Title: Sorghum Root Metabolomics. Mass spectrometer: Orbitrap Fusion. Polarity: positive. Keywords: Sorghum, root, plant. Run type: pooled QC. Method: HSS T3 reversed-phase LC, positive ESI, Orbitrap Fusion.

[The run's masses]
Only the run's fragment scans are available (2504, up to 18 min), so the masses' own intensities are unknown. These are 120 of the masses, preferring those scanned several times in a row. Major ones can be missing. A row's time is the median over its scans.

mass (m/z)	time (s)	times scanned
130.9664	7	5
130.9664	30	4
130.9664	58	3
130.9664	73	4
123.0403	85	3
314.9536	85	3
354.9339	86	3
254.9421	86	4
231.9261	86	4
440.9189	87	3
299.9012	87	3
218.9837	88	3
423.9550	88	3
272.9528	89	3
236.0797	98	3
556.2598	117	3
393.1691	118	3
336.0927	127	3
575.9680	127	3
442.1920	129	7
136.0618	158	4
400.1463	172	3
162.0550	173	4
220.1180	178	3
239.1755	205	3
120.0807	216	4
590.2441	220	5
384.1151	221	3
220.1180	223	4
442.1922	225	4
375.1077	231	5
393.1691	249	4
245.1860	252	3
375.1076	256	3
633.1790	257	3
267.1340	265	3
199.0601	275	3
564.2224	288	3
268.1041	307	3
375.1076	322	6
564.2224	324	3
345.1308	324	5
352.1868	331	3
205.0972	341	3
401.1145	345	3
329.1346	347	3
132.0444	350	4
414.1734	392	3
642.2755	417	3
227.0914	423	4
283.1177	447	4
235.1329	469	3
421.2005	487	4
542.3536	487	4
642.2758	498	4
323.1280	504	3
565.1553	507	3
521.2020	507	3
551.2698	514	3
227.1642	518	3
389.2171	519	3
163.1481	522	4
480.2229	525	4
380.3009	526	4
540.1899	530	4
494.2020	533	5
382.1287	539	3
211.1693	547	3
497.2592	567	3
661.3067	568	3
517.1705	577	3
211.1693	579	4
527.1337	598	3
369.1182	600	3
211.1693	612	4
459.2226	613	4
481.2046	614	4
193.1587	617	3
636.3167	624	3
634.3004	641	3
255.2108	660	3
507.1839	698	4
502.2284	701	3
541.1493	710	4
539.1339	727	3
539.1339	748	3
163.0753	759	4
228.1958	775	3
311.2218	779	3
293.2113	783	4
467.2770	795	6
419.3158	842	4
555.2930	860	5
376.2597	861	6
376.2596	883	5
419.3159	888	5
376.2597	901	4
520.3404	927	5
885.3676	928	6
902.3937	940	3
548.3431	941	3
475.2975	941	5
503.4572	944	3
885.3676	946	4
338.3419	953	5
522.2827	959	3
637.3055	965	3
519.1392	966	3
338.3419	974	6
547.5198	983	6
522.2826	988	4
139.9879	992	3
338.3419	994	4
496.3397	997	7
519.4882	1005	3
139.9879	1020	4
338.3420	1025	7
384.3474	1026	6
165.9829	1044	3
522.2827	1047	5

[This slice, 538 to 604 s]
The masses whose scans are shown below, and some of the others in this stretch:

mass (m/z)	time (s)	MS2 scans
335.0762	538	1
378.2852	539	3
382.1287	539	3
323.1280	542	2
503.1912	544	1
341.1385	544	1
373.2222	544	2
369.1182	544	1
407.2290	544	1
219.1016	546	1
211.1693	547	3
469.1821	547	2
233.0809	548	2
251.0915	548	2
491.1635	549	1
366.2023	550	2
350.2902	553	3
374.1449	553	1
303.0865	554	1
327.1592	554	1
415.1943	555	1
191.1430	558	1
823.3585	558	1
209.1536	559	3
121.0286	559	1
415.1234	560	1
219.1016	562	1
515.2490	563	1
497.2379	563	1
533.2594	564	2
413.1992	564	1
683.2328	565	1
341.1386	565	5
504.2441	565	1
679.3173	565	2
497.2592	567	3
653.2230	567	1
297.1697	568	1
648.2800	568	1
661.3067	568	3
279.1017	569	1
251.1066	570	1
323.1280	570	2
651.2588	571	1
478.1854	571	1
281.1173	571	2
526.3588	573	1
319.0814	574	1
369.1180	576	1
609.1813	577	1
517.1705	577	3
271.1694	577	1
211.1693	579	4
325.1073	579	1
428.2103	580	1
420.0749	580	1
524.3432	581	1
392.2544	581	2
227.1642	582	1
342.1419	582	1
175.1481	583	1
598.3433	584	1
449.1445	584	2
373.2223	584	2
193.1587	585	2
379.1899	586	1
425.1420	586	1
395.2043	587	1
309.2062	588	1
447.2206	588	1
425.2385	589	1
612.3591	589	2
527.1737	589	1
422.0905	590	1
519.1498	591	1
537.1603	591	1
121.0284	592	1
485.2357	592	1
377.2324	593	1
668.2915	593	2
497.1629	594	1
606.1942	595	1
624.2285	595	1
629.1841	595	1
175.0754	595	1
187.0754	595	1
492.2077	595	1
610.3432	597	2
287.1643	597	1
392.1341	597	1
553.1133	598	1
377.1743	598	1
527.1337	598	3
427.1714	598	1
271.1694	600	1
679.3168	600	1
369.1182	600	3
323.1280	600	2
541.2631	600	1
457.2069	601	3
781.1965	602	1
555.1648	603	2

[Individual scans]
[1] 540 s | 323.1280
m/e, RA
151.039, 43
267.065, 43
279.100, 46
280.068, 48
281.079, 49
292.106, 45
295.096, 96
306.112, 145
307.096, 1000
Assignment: The ion is C20H19O4+. Estimated probability 0.98.
Peaks: m/z 151.039 C8H7O3+; m/z 267.065 C16H11O4+ loss of C4H8; m/z 279.100 C18H15O3+ loss of C2H4O; m/z 295.096 C18H15O4+ loss of C2H4; m/z 307.096 C19H15O4+ loss of CH4

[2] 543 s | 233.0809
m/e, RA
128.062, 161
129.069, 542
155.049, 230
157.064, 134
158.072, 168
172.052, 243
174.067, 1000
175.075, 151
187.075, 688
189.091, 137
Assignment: Likely formula C13H12O4 ([M+H]+, ion C13H13O4+). Estimated probability 0.75.
Peaks: m/z 128.062 C10H8+•; m/z 129.069 C10H9+; m/z 155.049 C11H7O+ loss of C2H6O3; m/z 157.064 C11H9O+ loss of C2H4O3; m/z 158.072 C11H10O+•; m/z 172.052 C11H8O2+•; m/z 174.067 C11H10O2+•; m/z 175.075 C11H11O2+ loss of C2H2O2; m/z 187.075 C12H11O2+ loss of CH2O2; m/z 189.091 C12H13O2+ loss of CO2

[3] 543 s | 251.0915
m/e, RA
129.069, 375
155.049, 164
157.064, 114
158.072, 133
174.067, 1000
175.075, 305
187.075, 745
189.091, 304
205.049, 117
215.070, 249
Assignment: Likely formula C13H14O5 ([M+H]+, ion C13H15O5+). Estimated probability 0.98.
Peaks: m/z 129.069 C10H9+; m/z 155.049 C11H7O+; m/z 157.064 C11H9O+ loss of C2H6O4; m/z 158.072 C11H10O+•; m/z 174.067 C11H10O2+•; m/z 175.075 C11H11O2+ loss of C2H4O3; m/z 187.075 C12H11O2+ loss of CH2O2 + H2O; m/z 189.091 C12H13O2+ loss of CH2O3; m/z 205.049 C11H9O4+ loss of C2H6O; m/z 215.070 C13H11O3+ loss of 2 H2O

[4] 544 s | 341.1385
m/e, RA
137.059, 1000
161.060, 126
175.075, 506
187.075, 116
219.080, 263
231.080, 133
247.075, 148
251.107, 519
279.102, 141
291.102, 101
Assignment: The ion is C20H21O5+. Estimated probability 1.00.
Peaks: m/z 137.059 C8H9O2+; m/z 161.060 C10H9O2+; m/z 175.075 C11H11O2+; m/z 187.075 C12H11O2+; m/z 219.080 C16H11O+; m/z 231.080 C17H11O+; m/z 247.075 C17H11O2+; m/z 251.107 C17H15O2+ loss of C3H6O3; m/z 279.102 C18H15O3+ loss of C2H6O2; m/z 291.102 C19H15O3+

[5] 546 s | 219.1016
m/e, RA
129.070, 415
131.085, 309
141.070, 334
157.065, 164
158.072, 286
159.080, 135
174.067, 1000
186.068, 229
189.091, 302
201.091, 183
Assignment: The ion is C13H15O3+. May be an in-source fragment. Estimated probability 1.00.
Peaks: m/z 129.070 C10H9+ loss of C3H6O3; m/z 131.085 C10H11+ loss of C3H4O3; m/z 141.070 C11H9+ loss of C2H6O3; m/z 157.065 C11H9O+ loss of C2H6O2; m/z 158.072 C11H10O+•; m/z 159.080 C11H11O+ loss of C2H4O2; m/z 174.067 C11H10O2+•; m/z 186.068 C12H10O2+•; m/z 189.091 C12H13O2+ loss of CH2O; m/z 201.091 C13H13O2+ loss of H2O

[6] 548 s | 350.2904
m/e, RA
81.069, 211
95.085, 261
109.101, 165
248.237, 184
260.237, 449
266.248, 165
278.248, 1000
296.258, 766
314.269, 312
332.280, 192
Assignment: The ion is C18H40NO5+. Estimated probability 0.92.
Peaks: m/z 81.069 C6H9+; m/z 95.085 C7H11+; m/z 109.101 C8H13+; m/z 248.237 C17H30N+; m/z 260.237 C18H30N+; m/z 278.248 C18H32NO+; m/z 296.258 C18H34NO2+ loss of 3 H2O; m/z 314.269 C18H36NO3+ loss of 2 H2O

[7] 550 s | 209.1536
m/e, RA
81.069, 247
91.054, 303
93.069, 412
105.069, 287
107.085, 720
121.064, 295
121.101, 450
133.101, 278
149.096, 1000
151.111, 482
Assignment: The ion is C13H21O2+. Estimated probability 1.00.
Peaks: m/z 81.069 C6H9+; m/z 91.054 C7H7+; m/z 93.069 C7H9+; m/z 105.069 C8H9+; m/z 107.085 C8H11+; m/z 121.064 C8H9O+ loss of C5H12O; m/z 121.101 C9H13+ loss of C4H8O2; m/z 133.101 C10H13+ loss of C3H8O2; m/z 149.096 C10H13O+ loss of C3H8O; m/z 151.111 C10H15O+ loss of C3H6O

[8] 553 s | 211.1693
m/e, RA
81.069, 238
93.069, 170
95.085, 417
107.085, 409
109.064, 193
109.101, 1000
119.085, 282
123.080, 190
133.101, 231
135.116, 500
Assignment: The ion is C13H23O2+. Estimated probability 1.00.
Peaks: m/z 81.069 C6H9+; m/z 93.069 C7H9+; m/z 95.085 C7H11+; m/z 107.085 C8H11+; m/z 109.064 C7H9O+; m/z 109.101 C8H13+; m/z 123.080 C8H11O+ loss of C5H12O; m/z 133.101 C10H13+; m/z 135.116 C10H15+ loss of C3H8O2

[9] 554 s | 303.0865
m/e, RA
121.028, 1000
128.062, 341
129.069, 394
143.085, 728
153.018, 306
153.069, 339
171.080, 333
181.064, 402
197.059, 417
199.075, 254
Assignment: Likely formula C16H14O6 ([M+H]+, ion C16H15O6+). Estimated probability 0.88.
Peaks: m/z 121.028 C7H5O2+; m/z 128.062 C10H8+•; m/z 129.069 C10H9+; m/z 143.085 C11H11+; m/z 153.018 C7H5O4+; m/z 153.069 C12H9+; m/z 171.080 C12H11O+; m/z 181.064 C13H9O+; m/z 197.059 C13H9O2+; m/z 199.075 C13H11O2+

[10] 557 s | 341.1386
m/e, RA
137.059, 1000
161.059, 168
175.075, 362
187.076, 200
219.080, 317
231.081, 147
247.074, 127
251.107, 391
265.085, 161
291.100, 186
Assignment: The ion is C20H21O5+. Estimated probability 1.00.
Structure candidates for C20H22O6 [M+H-H2O]+, most likely first: 0.09 Dehydrodiconiferyl alcohol, COc1cc(C2Oc3c(OC)cc(C=CCO)cc3C2CO)ccc1O; 0.03 COc1cc(C2Oc3cc(C=CCO)cc(OC)c3C2CO)ccc1O; 0.88 something else
Peaks: m/z 137.059 C8H9O2+; m/z 161.059 C10H9O2+; m/z 175.075 C11H11O2+; m/z 187.076 C12H11O2+; m/z 219.080 C16H11O+; m/z 247.074 C17H11O2+; m/z 265.085 C17H13O3+ loss of C3H8O2; m/z 291.100 C19H15O3+

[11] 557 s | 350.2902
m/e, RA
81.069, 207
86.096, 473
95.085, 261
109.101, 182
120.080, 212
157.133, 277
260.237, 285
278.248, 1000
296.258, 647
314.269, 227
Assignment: The ion is C18H40NO5+. Estimated probability 0.92.
Peaks: m/z 81.069 C6H9+; m/z 86.096 C5H12N+; m/z 95.085 C7H11+; m/z 109.101 C8H13+; m/z 120.080 C8H10N+; m/z 260.237 C18H30N+; m/z 278.248 C18H32NO+; m/z 296.258 C18H34NO2+ loss of 3 H2O; m/z 314.269 C18H36NO3+ loss of 2 H2O

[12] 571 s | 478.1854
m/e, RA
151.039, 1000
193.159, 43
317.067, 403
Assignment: Formula candidates: C19H32N3O9S+ 0.25.

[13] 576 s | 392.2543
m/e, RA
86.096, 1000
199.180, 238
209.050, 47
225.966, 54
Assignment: Likely formula C21H33N3O4 ([M+H]+, ion C21H34N3O4+). Estimated probability 0.85.
Structure candidates for C21H33N3O4 [M+H]+, most likely first: 0.24 Leu-Ile-Phe, CCC(C)C(NC(=O)C(N)CC(C)C)C(=O)NC(Cc1ccccc1)C(=O)O; 0.08 Ile-Ile-Phe, CCC(C)C(N)C(=O)NC(C(=O)NC(Cc1ccccc1)C(=O)O)C(C)CC; 0.06 Ile-Leu-Phe, CCC(C)C(N)C(=O)NC(CC(C)C)C(=O)NC(Cc1ccccc1)C(=O)O; 0.62 something else
Peaks: m/z 86.096 C5H12N+; m/z 199.180 C11H23N2O+

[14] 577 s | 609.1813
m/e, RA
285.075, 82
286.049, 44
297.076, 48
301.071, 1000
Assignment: The ion is C28H33O15+.

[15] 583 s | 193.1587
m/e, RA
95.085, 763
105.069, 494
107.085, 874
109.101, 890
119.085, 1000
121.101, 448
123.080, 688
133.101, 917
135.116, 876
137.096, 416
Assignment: The ion is C13H21O+. Estimated probability 1.00.
Peaks: m/z 95.085 C7H11+ loss of C6H10O; m/z 105.069 C8H9+ loss of C5H12O; m/z 107.085 C8H11+ loss of C5H10O; m/z 109.101 C8H13+ loss of C5H8O; m/z 119.085 C9H11+ loss of C4H10O; m/z 121.101 C9H13+ loss of C4H8O; m/z 123.080 C8H11O+ loss of C5H10; m/z 133.101 C10H13+ loss of C3H8O; m/z 135.116 C10H15+ loss of C3H6O; m/z 137.096 C9H13O+ loss of C4H8

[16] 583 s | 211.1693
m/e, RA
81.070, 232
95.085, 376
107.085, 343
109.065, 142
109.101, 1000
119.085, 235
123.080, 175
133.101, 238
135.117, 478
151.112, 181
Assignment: The ion is C13H23O2+. Estimated probability 1.00.
Peaks: m/z 81.070 C6H9+; m/z 95.085 C7H11+; m/z 107.085 C8H11+; m/z 109.065 C7H9O+; m/z 109.101 C8H13+; m/z 123.080 C8H11O+ loss of C5H12O; m/z 133.101 C10H13+; m/z 135.117 C10H15+ loss of C3H8O2; m/z 151.112 C10H15O+ loss of C3H8O

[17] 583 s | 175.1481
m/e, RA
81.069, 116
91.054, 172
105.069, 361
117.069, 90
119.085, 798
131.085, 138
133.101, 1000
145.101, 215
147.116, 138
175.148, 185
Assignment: The ion is C13H19+. Estimated probability 1.00.
Peaks: m/z 81.069 C6H9+ loss of C7H10; m/z 91.054 C7H7+ loss of C6H12; m/z 105.069 C8H9+ loss of C5H10; m/z 117.069 C9H9+ loss of C4H10; m/z 119.085 C9H11+ loss of C4H8; m/z 131.085 C10H11+ loss of C3H8; m/z 133.101 C10H13+ loss of C3H6; m/z 145.101 C11H13+ loss of C2H6; m/z 147.116 C11H15+ loss of C2H4; m/z 175.148 C13H19+ precursor

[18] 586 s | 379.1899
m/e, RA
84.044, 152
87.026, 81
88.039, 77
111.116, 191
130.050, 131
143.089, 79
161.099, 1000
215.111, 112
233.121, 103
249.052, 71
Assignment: Likely formula C16H30N2O6S ([M+H]+, ion C16H31N2O6S+). Estimated probability 0.97. Likely class: Carboxylic acids and derivatives.
Peaks: m/z 84.044 C4H6NO+; m/z 87.026 C4H7S+; m/z 88.039 C3H6NO2+; m/z 111.116 C8H15+; m/z 130.050 C5H8NO3+; m/z 143.089 C8H15S+; m/z 161.099 C8H17OS+; m/z 249.052 C8H13N2O5S+

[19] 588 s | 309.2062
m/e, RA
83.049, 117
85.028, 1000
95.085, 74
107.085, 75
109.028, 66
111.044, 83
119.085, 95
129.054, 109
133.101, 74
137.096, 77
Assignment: The ion is C18H29O4+. Estimated probability 0.92.
Peaks: m/z 83.049 C5H7O+; m/z 85.028 C4H5O2+; m/z 95.085 C7H11+; m/z 107.085 C8H11+; m/z 109.028 C6H5O2+; m/z 111.044 C6H7O2+; m/z 119.085 C9H11+; m/z 129.054 C6H9O3+; m/z 133.101 C10H13+; m/z 137.096 C9H13O+

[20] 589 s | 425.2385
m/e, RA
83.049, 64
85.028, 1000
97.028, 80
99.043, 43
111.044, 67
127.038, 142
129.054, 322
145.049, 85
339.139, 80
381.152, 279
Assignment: Likely formula C19H36O10 ([M+H]+, ion C19H37O10+). Estimated probability 0.95. Likely class: Fatty Acyls.
Peaks: m/z 83.049 C5H7O+; m/z 85.028 C4H5O2+; m/z 97.028 C5H5O2+; m/z 99.043 C5H7O2+; m/z 111.044 C6H7O2+; m/z 127.038 C6H7O3+; m/z 129.054 C6H9O3+; m/z 145.049 C6H9O4+

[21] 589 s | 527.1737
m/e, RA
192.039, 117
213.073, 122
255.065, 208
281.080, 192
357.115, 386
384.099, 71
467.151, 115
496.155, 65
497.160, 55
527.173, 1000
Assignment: Likely formula C22H32O13 ([M+Na]+, ion C22H32NaO13+). Estimated probability 0.97.
Peaks: m/z 192.039 C8H9NaO4+•; m/z 213.073 C8H14NaO5+; m/z 255.065 C15H11O4+; m/z 281.080 C17H13O4+; m/z 357.115 C14H22NaO9+; m/z 467.151 C20H28NaO11+ loss of C2H4O2; m/z 496.155 C21H29NaO12+•; m/z 497.160 C21H30NaO12+ loss of CH2O; m/z 527.173 C22H32NaO13+ precursor

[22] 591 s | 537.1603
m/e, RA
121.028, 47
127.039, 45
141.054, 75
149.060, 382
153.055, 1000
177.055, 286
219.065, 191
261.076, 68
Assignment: Likely formula C25H28O13 ([M+H]+, ion C25H29O13+). Estimated probability 0.93.
Peaks: m/z 121.028 C7H5O2+; m/z 127.039 C6H7O3+; m/z 141.054 C7H9O3+; m/z 149.060 C9H9O2+; m/z 153.055 C8H9O3+; m/z 177.055 C10H9O3+; m/z 219.065 C12H11O4+

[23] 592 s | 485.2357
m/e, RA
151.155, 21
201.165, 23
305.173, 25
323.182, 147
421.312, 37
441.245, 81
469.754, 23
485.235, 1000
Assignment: Likely formula C22H38O10 ([M+Na]+, ion C22H38NaO10+). This scan alone may not settle the call. Estimated probability 0.92.
Peaks: m/z 323.182 C16H28NaO5+; m/z 441.245 C21H38NaO8+ loss of CO2; m/z 485.235 C22H38NaO10+ precursor

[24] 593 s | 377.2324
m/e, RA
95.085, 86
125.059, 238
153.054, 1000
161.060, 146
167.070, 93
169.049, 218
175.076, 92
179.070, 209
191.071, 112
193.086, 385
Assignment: Likely formula C22H32O5 ([M+H]+, ion C22H33O5+). Estimated probability 0.79.
Peaks: m/z 95.085 C7H11+; m/z 125.059 C7H9O2+; m/z 153.054 C8H9O3+; m/z 161.060 C10H9O2+; m/z 167.070 C9H11O3+; m/z 169.049 C8H9O4+; m/z 175.076 C11H11O2+; m/z 179.070 C10H11O3+; m/z 193.086 C11H13O3+

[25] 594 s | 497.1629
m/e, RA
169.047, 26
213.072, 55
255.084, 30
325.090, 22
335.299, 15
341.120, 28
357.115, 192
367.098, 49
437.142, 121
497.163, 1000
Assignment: Likely formula C21H30O12 ([M+Na]+, ion C21H30NaO12+). Estimated probability 0.99.
Peaks: m/z 169.047 C6H10NaO4+; m/z 213.072 C8H14NaO5+; m/z 255.084 C10H16NaO6+; m/z 341.120 C14H22NaO8+; m/z 357.115 C14H22NaO9+; m/z 367.098 C15H20NaO9+; m/z 497.163 C21H30NaO12+ precursor

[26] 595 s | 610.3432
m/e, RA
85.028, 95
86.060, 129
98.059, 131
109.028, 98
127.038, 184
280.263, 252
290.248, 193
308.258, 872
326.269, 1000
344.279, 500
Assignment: Ion formula probably C28H52NO13+. Estimated probability 0.75.
Peaks: m/z 85.028 C4H5O2+; m/z 86.060 C4H8NO+; m/z 98.059 C5H8NO+; m/z 109.028 C6H5O2+; m/z 127.038 C6H7O3+; m/z 280.263 C18H34NO+; m/z 290.248 C19H32NO+; m/z 308.258 C19H34NO2+; m/z 326.269 C19H36NO3+; m/z 344.279 C19H38NO4+

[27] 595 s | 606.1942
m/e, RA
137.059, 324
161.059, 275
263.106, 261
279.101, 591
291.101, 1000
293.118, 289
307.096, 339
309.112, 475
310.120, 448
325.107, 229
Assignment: By mass alone: 137.059 C8H9O2+.

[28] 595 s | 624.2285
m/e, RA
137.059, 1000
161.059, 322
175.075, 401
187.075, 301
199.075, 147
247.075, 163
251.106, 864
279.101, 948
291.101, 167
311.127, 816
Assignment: Likely formula C29H34O14 ([M+NH4]+, ion C29H38NO14+). Estimated probability 0.91.
Structure candidates for C29H34O14 [M+NH4]+, most likely first: 0.10 COc1cc(C2Oc3c(OC)cc(C=CCOC4OC(COC(=O)CC(=O)O)C(O)C(O)C4O)cc3C2CO)ccc1O (in silico); 0.90 something else
Peaks: m/z 137.059 C8H9O2+; m/z 161.059 C10H9O2+; m/z 175.075 C11H11O2+; m/z 187.075 C12H11O2+; m/z 199.075 C13H11O2+; m/z 247.075 C17H11O2+; m/z 251.106 C17H15O2+; m/z 279.101 C18H15O3+; m/z 291.101 C19H15O3+; m/z 311.127 C19H19O4+

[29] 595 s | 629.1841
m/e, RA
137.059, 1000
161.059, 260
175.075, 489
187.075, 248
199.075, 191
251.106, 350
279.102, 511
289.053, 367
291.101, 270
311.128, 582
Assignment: Appears at about the same time as scan 28, and together they fit one molecule, C29H34O14, as [M+NH4]+ there and [M+Na]+ here. The ion is then C29H34NaO14+.
Structure candidates for C29H34O14 [M+Na]+, most likely first: 0.14 COc1cc(C2Oc3c(OC)cc(C=CCOC4OC(COC(=O)CC(=O)O)C(O)C(O)C4O)cc3C2CO)ccc1O (in silico); 0.86 something else
Peaks: m/z 137.059 C8H9O2+; m/z 161.059 C10H9O2+; m/z 175.075 C11H11O2+; m/z 187.075 C12H11O2+; m/z 199.075 C13H11O2+; m/z 251.106 C17H15O2+; m/z 279.102 C18H15O3+; m/z 289.053 C9H14NaO9+; m/z 291.101 C19H15O3+

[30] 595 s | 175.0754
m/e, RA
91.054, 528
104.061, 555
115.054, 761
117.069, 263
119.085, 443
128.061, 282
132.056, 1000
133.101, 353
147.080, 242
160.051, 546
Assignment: The ion is C11H11O2+. Estimated probability 1.00.
Peaks: m/z 91.054 C7H7+ loss of C4H4O2; m/z 104.061 C8H8+•; m/z 115.054 C9H7+ loss of C2H4O2; m/z 117.069 C9H9+ loss of C2H2O2; m/z 119.085 C9H11+ loss of C2O2; m/z 128.061 C10H8+•; m/z 132.056 C9H8O+•; m/z 147.080 C10H11O+ loss of CO; m/z 160.051 C10H8O2+•

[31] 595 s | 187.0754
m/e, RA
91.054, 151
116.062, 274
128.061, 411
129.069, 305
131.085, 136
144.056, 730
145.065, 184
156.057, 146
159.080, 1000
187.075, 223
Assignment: The ion is C12H11O2+. Estimated probability 1.00.
Peaks: m/z 91.054 C7H7+ loss of C5H4O2; m/z 116.062 C9H8+•; m/z 128.061 C10H8+•; m/z 129.069 C10H9+ loss of C2H2O2; m/z 131.085 C10H11+ loss of C2O2; m/z 144.056 C10H8O+•; m/z 145.065 C10H9O+ loss of C2H2O; m/z 156.057 C11H8O+•; m/z 159.080 C11H11O+ loss of CO; m/z 187.075 C12H11O2+ precursor

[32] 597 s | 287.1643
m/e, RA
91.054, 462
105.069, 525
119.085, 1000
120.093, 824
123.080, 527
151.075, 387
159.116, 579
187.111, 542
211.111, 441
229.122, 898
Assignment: The ion is C18H23O3+. Estimated probability 0.98.
Peaks: m/z 91.054 C7H7+; m/z 105.069 C8H9+; m/z 119.085 C9H11+; m/z 120.093 C9H12+•; m/z 123.080 C8H11O+; m/z 151.075 C9H11O2+; m/z 159.116 C12H15+; m/z 187.111 C13H15O+; m/z 211.111 C15H15O+ loss of C3H8O2; m/z 229.122 C15H17O2+ loss of C3H6O

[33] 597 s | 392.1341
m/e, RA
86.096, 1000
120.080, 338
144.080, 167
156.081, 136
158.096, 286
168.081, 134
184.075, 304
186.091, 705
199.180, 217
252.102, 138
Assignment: By mass alone: 168.081 C12H10N+, 158.096 C11H12N+, 156.081 C11H10N+, 144.080 C10H10N+, 120.080 C8H10N+, 86.096 C5H12N+. Commonly read as 120.080 (phenylalanine immonium), though other structures fit.

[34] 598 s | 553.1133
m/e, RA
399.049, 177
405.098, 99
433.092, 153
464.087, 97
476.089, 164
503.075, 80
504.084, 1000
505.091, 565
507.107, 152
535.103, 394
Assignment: Likely formula C31H20O10 ([M+H]+, ion C31H21O10+). Estimated probability 0.90. Likely class: Anthracenes.
Peaks: m/z 504.084 C30H16O8+•; m/z 505.091 C30H17O8+ loss of CH4O2; m/z 507.107 C30H19O8+ loss of CH2O2

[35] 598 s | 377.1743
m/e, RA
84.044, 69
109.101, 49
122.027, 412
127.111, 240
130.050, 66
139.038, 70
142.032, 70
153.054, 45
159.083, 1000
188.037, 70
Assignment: Likely formula C16H28N2O6S ([M+H]+, ion C16H29N2O6S+). Estimated probability 0.91. Likely class: Carboxylic acids and derivatives.
Peaks: m/z 84.044 C4H6NO+; m/z 109.101 C8H13+; m/z 122.027 C3H8NO2S+; m/z 127.111 C8H15O+; m/z 130.050 C5H8NO3+; m/z 139.038 C7H7O3+; m/z 142.032 C6H8NOS+; m/z 153.054 C8H9O3+; m/z 159.083 C8H15OS+; m/z 188.037 C7H10NO3S+

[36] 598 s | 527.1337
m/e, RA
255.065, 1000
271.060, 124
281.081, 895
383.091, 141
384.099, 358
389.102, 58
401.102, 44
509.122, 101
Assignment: Likely formula C30H22O9 ([M+H]+, ion C30H23O9+). Estimated probability 0.73.
Peaks: m/z 255.065 C15H11O4+; m/z 271.060 C15H11O5+; m/z 281.081 C17H13O4+; m/z 383.091 C24H15O5+; m/z 384.099 C24H16O5+•; m/z 389.102 C23H17O6+; m/z 401.102 C24H17O6+; m/z 509.122 C30H21O8+ loss of H2O

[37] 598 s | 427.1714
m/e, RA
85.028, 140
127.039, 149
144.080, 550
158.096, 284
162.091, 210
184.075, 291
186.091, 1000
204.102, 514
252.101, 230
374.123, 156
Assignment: Ion formula probably C19H27N2O9+. This ion alone may not settle the call. Estimated probability 0.62.
Peaks: m/z 85.028 C4H5O2+; m/z 127.039 C6H7O3+; m/z 144.080 C10H10N+; m/z 158.096 C11H12N+; m/z 162.091 C10H12NO+; m/z 184.075 C12H10NO+; m/z 186.091 C12H12NO+; m/z 204.102 C12H14NO2+; m/z 252.101 C16H14NO2+; m/z 374.123 C19H20NO7+ loss of 2 H2O + NH3

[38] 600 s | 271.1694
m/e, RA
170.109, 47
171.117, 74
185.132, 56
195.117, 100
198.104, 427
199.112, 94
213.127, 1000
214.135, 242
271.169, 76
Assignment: The ion is C18H23O2+. Estimated probability 1.00.
Peaks: m/z 171.117 C13H15+; m/z 185.132 C14H17+ loss of C4H6O2; m/z 195.117 C15H15+ loss of C3H8O2; m/z 198.104 C14H14O+•; m/z 199.112 C14H15O+ loss of C4H8O; m/z 213.127 C15H17O+ loss of C3H6O; m/z 214.135 C15H18O+•; m/z 271.169 C18H23O2+ precursor

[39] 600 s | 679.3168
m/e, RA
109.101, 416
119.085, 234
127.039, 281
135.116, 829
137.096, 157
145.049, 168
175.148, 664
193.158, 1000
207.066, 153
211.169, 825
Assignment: Likely formula C31H50O16 ([M+H]+, ion C31H51O16+). Estimated probability 0.86.
Peaks: m/z 109.101 C8H13+; m/z 119.085 C9H11+; m/z 127.039 C6H7O3+; m/z 135.116 C10H15+; m/z 137.096 C9H13O+; m/z 145.049 C6H9O4+; m/z 175.148 C13H19+; m/z 193.158 C13H21O+; m/z 211.169 C13H23O2+

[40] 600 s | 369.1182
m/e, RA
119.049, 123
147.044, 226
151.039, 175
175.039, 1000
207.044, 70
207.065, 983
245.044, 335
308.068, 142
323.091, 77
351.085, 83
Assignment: The ion is C17H21O9+. Estimated probability 0.99.
Peaks: m/z 119.049 C8H7O+; m/z 147.044 C9H7O2+; m/z 151.039 C8H7O3+; m/z 175.039 C10H7O3+; m/z 207.065 C11H11O4+

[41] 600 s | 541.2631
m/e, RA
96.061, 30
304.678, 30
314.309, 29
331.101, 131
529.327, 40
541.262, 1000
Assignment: Ion formula probably C25H42NaO11+. This scan alone may not settle the call. Estimated probability 0.72.
Structure candidates for C25H42O11 [M+Na]+, most likely first: 0.13 Blumenol C O-[rhamnosyl-(1->6)-glucoside], CC1=CC(=O)CC(C)(C)C1CCC(C)OC1OC(COC2OC(C)C(O)C(O)C2O)C(O)C(O)C1O; 0.87 something else
Peaks: m/z 331.101 C14H19O9+; m/z 541.262 C25H42NaO11+ precursor

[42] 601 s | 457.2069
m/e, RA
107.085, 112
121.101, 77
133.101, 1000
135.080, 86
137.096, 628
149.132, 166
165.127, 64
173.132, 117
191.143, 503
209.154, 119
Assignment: The ion is C22H33O10+. Estimated probability 1.00.
Peaks: m/z 107.085 C8H11+; m/z 121.101 C9H13+; m/z 133.101 C10H13+; m/z 135.080 C9H11O+; m/z 137.096 C9H13O+; m/z 149.132 C11H17+; m/z 165.127 C11H17O+; m/z 173.132 C13H17+; m/z 191.143 C13H19O+; m/z 209.154 C13H21O2+

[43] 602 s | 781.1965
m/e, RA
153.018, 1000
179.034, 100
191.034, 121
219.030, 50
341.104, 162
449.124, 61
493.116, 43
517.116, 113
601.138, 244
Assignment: Ion formula probably C38H37O18+. Estimated probability 0.69.
Peaks: m/z 153.018 C7H5O4+; m/z 179.034 C9H7O4+; m/z 191.034 C10H7O4+; m/z 493.116 C19H25O15+; m/z 517.116 C21H25O15+; m/z 601.138 C25H29O17+

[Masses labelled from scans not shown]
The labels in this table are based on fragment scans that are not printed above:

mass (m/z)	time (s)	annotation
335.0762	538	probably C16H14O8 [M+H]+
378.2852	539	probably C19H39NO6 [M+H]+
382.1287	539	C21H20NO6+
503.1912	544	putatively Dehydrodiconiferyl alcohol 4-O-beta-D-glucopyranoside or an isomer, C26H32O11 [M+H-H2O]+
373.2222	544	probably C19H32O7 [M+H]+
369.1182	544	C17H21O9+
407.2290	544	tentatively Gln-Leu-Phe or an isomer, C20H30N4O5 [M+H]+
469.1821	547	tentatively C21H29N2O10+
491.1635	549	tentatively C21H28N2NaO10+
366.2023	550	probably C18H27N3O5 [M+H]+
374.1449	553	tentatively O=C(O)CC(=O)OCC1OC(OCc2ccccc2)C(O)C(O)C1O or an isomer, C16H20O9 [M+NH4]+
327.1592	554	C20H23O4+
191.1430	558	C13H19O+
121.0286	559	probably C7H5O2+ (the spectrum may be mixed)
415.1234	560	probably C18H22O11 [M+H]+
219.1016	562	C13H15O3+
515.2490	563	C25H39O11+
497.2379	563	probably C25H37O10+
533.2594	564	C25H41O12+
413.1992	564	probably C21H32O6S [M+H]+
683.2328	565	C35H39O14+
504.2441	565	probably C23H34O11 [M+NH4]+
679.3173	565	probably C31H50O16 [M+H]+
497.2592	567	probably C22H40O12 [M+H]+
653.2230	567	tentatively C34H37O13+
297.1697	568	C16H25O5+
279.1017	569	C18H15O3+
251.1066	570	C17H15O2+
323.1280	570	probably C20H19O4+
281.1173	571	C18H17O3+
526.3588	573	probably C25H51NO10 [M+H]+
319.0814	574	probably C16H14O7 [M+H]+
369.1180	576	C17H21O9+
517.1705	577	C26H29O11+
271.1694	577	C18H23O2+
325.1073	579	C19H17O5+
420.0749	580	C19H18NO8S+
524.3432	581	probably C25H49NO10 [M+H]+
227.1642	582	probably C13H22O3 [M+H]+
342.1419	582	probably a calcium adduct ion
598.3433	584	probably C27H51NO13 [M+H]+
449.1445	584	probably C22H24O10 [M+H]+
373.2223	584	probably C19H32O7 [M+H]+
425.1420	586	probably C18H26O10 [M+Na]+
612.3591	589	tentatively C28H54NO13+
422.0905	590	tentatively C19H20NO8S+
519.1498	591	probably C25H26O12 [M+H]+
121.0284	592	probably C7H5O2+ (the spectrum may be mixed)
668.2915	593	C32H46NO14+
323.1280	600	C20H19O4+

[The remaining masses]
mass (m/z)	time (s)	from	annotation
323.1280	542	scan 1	C20H19O4+
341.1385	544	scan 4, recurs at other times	C20H21O5+ (perhaps background, or a peak's tail)
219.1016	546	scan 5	C13H15O3+
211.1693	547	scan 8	C13H23O2+
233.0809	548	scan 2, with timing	probably [M+H-H2O]+ of the molecule that gives 251.0915 (C13H14O5)
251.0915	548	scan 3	probably C13H14O5 [M+H]+
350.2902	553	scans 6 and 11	C18H40NO5+
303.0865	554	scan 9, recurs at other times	probably C16H14O6 [M+H]+ (perhaps background, or a peak's tail)
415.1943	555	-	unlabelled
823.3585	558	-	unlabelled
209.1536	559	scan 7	C13H21O2+
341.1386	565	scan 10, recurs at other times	C20H21O5+ (perhaps background, or a peak's tail)
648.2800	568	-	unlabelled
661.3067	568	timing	probably [M+H-H2O]+ of the molecule that gives 679.3173 (C31H50O16)
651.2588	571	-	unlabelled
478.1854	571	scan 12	unlabelled
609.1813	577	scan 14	probably C28H33O15+
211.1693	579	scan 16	C13H23O2+
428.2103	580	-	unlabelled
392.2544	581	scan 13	probably C21H33N3O4 [M+H]+
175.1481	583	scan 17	C13H19+
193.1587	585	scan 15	C13H21O+
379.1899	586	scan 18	probably C16H30N2O6S [M+H]+
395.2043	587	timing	probably [M+Na]+ of the molecule that gives 373.2223 (C19H32O7)
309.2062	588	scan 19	C18H29O4+
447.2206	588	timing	probably [M+Na]+ of the molecule that gives 425.2385 (C19H36O10)
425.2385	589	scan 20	probably C19H36O10 [M+H]+
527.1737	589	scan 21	probably C22H32O13 [M+Na]+
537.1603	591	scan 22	probably C25H28O13 [M+H]+
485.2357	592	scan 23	probably C22H38O10 [M+Na]+
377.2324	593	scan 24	probably C22H32O5 [M+H]+
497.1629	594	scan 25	probably C21H30O12 [M+Na]+
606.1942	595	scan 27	unlabelled
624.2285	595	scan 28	probably C29H34O14 [M+NH4]+
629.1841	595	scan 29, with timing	probably [M+Na]+ of the molecule that gives 624.2285 (C29H34O14)
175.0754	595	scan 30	C11H11O2+
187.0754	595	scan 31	C12H11O2+
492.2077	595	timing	probably [M+NH4]+ of the molecule that gives 497.1629 (C21H30O12)
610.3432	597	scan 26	tentatively C28H52NO13+
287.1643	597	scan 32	C18H23O3+
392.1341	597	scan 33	unlabelled
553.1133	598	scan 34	probably C31H20O10 [M+H]+
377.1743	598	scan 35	probably C16H28N2O6S [M+H]+
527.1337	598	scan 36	probably C30H22O9 [M+H]+
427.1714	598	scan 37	tentatively C19H27N2O9+
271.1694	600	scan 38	C18H23O2+
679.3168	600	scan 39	probably C31H50O16 [M+H]+
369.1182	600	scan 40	C17H21O9+
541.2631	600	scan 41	tentatively C25H42NaO11+
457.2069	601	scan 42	C22H33O10+
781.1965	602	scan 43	tentatively C38H37O18+
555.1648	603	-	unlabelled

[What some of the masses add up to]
- At 548 s, 2 masses probably come from one molecule, C13H14O5: 251.0915 [M+H]+ and 233.0809 [M+H-H2O]+.
- At 565 s, 2 masses probably come from one molecule, C31H50O16: 679.3173 [M+H]+ and 661.3067 [M+H-H2O]+.
- At 584 s, 2 masses probably come from one molecule, C19H32O7: 373.2223 [M+H]+ and 395.2043 [M+Na]+.
- At 589 s, 2 masses probably come from one molecule, C19H36O10: 425.2385 [M+H]+ and 447.2206 [M+Na]+.
- At 594 s, 2 masses probably come from one molecule, C21H30O12: 497.1629 [M+Na]+ and 492.2077 [M+NH4]+.
- At 595 s, 2 masses probably come from one molecule, C29H34O14: 624.2285 [M+NH4]+ and 629.1841 [M+Na]+.